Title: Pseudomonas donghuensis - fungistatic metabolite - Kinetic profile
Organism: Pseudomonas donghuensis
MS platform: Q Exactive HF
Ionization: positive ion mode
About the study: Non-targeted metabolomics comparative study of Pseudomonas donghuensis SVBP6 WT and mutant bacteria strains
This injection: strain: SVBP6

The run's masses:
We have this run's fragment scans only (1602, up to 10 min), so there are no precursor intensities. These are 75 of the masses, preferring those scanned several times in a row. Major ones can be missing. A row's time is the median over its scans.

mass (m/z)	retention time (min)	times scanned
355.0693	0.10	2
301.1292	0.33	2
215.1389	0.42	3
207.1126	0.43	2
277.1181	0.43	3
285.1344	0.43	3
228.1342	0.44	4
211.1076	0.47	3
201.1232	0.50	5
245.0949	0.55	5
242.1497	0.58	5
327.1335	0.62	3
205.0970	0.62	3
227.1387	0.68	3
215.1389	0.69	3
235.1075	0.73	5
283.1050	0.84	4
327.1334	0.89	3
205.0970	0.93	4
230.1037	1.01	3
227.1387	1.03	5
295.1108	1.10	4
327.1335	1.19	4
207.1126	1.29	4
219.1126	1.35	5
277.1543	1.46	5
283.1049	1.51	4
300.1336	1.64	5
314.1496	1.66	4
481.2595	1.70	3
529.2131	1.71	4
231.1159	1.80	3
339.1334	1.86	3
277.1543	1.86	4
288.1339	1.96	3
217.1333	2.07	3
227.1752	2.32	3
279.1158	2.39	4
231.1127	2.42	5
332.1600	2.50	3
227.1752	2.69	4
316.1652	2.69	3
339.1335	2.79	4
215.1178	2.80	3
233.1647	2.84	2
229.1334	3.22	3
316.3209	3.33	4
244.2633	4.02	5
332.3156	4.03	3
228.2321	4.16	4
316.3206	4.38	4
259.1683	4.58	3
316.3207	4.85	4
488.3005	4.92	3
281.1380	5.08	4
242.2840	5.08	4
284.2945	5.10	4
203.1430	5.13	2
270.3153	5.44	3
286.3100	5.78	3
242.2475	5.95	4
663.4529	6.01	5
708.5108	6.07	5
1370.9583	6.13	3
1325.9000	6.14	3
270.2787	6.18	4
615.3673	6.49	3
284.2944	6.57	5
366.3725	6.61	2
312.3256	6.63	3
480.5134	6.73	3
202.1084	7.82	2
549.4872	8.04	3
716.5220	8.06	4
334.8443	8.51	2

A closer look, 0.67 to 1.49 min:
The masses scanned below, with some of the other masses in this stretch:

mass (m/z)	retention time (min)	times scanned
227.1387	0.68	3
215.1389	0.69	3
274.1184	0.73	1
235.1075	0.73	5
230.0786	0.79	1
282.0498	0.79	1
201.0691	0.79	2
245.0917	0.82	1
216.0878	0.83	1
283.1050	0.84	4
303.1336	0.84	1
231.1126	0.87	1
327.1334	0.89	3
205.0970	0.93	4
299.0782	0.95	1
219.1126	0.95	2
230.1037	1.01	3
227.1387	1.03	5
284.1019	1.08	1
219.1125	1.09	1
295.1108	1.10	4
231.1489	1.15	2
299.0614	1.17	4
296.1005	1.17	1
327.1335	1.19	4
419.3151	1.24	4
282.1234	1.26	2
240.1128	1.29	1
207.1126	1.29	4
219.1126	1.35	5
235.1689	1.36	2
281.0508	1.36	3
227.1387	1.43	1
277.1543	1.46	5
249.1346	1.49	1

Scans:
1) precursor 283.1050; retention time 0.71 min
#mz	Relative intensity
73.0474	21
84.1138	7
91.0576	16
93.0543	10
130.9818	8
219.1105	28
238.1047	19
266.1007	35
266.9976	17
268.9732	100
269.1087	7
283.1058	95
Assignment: Composition C14H16N2NaO3+; not identified further. Another ion of the same compound would help confirm this.

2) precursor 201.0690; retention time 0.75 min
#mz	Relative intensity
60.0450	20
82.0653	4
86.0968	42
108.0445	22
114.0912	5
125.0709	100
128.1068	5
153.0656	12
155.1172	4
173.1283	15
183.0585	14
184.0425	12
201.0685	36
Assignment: Composition C8H13N2O2S+; not identified further. (p = 0.99).
Fragment ions:
- 201.0685: C8H13N2O2S+ (precursor)
- 184.0425: C8H10NO2S+ (loss of NH3)
- 183.0585: C8H11N2OS+ (loss of H2O)
- 153.0656: C7H9N2O2+ (loss of CH4S)
- 125.0709: C6H9N2O+ (loss of C2H4OS)
- 114.0912: C6H12NO+ (loss of C2HNOS)
- 108.0445: C6H6NO+ (loss of C2H7NOS)
- 86.0968: C5H12N+
- 82.0653: C5H8N+
- 60.0450: C2H6NO+

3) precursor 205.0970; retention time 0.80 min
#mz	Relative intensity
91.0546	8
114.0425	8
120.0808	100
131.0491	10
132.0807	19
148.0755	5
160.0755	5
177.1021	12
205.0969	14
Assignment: [M+H]+ of C11H12N2O2; a weak lead is O=C1CNC(=O)C(Cc2ccccc2)N1 or something close to it. (p = 0.58). Class: Carboxylic acids and derivatives.
Fragment ions:
- 205.0969: C11H13N2O2+ (precursor)
- 177.1021: C10H13N2O+ (loss of CO)
- 160.0755: C10H10NO+ (loss of CH3NO)
- 148.0755: C9H10NO+ (loss of C2H3NO)
- 132.0807: C9H10N+ (loss of C2H3NO2)
- 131.0491: C9H7O+ (loss of C2H6N2O)
- 120.0808: C8H10N+ (loss of C3H3NO2)
- 91.0546: C7H7+

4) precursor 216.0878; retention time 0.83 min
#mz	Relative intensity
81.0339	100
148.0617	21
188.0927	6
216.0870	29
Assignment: [M+H]+, C10H9N5O, [nH]1cnc2c(NCc3ccco3)ncnc12, kinetin [level 2].
Fragment ions:
- 216.0870: C10H10N5O+ (precursor)
- 188.0927: C9H10N5+ (loss of CO)
- 148.0617: C6H6N5+ (piece *CNc1ncnc2[nH]cnc12)
- 81.0339: C5H5O+ (piece *Cc1ccco1)

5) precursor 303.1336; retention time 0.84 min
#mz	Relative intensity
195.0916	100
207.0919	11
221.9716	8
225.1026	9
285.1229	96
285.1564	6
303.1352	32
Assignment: [M+H]+ of C16H18N2O4; best candidate, uncertain: Aspergillspin B, OCC(O)C(O)CC(O)c1nccc2c1[nH]c1ccccc12. (p = 0.54).
Ranked candidates for C16H18N2O4 [M+H]+:
- Aspergillspin B, OCC(O)C(O)CC(O)c1nccc2c1[nH]c1ccccc12: 54%
- not listed: 46%
Fragment ions:
- 303.1352: C16H19N2O4+ (precursor)
- 285.1229: C16H17N2O3+ (loss of H2O)
- 225.1026: C14H13N2O+ (loss of C2H6O3)
- 207.0919: C14H11N2+
- 195.0916: C13H11N2+

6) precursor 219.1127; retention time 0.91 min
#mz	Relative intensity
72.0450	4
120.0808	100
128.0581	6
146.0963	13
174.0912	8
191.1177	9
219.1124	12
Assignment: Level 3: related to the [M+H-H2O]+ ion of Prolylyphenylalanine, O=C(O)C(Cc1ccccc1)N=C(O)C1CCCN1, with -C2H2 (-26.0157 Da). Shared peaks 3, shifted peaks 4. Ion formula C12H15N2O2+. The formula is firmer than the structure.
Fragment ions:
- 219.1124: C12H15N2O2+ (precursor)
- 191.1177: C11H15N2O+ (loss of CO)
- 146.0963: C10H12N+ (loss of C2H3NO2)
- 120.0808: C8H10N+ (loss of C4H5NO2)
- 72.0450: C3H6NO+

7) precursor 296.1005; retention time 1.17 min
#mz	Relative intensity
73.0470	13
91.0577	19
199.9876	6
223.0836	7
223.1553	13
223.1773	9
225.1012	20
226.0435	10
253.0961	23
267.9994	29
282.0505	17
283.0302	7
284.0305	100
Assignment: Composition C14H15N3NaO3+; not identified further. Another ion of the same compound would help confirm this. Much of the strong signal is not assigned to this ion.

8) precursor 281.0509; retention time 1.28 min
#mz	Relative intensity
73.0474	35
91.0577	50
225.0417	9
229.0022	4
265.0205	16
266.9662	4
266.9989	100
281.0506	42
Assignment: Reads as siloxane background ion. (p = 0.95)

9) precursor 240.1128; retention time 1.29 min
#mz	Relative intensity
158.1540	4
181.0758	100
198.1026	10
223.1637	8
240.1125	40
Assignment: Ion C14H14N3O+, likely [M+H]+ of C14H13N3O; structure open. (p = 0.79).
Fragment ions:
- 240.1125: C14H14N3O+ (precursor)
- 198.1026: C12H12N3+ (loss of C2H2O)
- 181.0758: C12H9N2+ (loss of C2H5NO)

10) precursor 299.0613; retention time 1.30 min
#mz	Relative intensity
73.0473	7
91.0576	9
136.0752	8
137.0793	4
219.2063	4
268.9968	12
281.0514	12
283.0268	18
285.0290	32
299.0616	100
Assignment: Reads as metal adduct ion. (p = 0.52)

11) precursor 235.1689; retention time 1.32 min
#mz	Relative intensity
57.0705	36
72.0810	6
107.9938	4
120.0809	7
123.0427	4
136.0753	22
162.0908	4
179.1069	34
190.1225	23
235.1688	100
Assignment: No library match. Formula: undetermined. Precursor loses C4H8 to 179.1069. Low-mass fragments fit 72.0810 C4H10N+.

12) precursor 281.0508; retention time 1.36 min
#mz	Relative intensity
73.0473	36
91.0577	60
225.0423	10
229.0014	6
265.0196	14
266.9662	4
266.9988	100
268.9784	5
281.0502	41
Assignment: Reads as siloxane background ion. (p = 0.95)

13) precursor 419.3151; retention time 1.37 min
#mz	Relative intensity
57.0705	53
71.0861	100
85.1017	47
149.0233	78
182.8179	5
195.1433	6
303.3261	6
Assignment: Ion C26H43O4+, likely [M+H]+ of C26H42O4; structure open. (p = 0.97).
Fragment ions:
- 149.0233: C8H5O3+
- 85.1017: C6H13+
- 71.0861: C5H11+
- 57.0705: C4H9+

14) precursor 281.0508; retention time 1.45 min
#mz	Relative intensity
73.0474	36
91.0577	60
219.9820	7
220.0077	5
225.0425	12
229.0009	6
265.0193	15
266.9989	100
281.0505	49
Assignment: Reads as siloxane background ion. (p = 0.95)

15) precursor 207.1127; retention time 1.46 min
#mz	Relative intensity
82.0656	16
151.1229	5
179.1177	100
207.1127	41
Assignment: Composition C11H15N2O2+; not identified further. (p = 0.99).
Ranked candidates for C11H16N2O3 [M+H-H2O]+:
- O=C(O)C1CCCN1C(=O)C1=NCCCC1 (in silico): 13%
- not listed: 87%
Fragment ions:
- 207.1127: C11H15N2O2+ (precursor)
- 179.1177: C10H15N2O+ (loss of CO)
- 151.1229: C9H15N2+ (loss of C2O2)
- 82.0656: C5H8N+

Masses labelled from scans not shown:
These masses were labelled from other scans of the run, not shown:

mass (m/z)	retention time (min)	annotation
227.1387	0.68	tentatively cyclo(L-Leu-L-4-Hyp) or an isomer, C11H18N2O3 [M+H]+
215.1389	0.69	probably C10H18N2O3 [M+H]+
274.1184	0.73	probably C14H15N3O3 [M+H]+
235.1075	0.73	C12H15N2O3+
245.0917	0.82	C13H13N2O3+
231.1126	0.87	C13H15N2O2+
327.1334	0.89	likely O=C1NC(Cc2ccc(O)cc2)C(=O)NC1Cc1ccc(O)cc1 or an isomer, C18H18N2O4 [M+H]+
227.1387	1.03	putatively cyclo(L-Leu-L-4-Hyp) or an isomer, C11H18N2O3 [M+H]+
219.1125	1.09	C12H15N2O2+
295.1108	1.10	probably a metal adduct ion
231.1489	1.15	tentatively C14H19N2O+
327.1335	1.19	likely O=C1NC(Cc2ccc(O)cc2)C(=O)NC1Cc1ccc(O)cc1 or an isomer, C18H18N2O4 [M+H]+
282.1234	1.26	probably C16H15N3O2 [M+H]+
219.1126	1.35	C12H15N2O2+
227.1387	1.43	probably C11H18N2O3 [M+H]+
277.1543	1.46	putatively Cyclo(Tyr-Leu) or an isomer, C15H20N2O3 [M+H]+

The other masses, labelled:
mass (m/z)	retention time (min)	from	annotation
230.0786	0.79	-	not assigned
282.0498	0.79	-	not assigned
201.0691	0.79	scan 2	C8H13N2O2S+
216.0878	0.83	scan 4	putatively kinetin, C10H9N5O [M+H]+
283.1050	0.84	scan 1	probably C14H16N2NaO3+
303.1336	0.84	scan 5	tentatively Aspergillspin B, C16H18N2O4 [M+H]+
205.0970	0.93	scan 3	tentatively O=C1CNC(=O)C(Cc2ccccc2)N1 or an isomer, C11H12N2O2 [M+H]+
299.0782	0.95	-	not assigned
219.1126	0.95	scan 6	C12H15N2O2+
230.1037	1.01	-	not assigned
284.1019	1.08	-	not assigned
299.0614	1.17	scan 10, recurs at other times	probably a metal adduct ion (perhaps background, or a peak's tail)
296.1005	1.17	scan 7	probably C14H15N3NaO3+ (the spectrum may be mixed)
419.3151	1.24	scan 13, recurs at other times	probably C26H42O4 [M+H]+ (perhaps background, or a peak's tail)
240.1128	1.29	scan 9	probably C14H13N3O [M+H]+
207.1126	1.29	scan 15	C11H15N2O2+
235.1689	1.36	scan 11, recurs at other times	not assigned (perhaps background, or a peak's tail)
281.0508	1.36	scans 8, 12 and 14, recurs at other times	probably a siloxane background ion (perhaps background, or a peak's tail)
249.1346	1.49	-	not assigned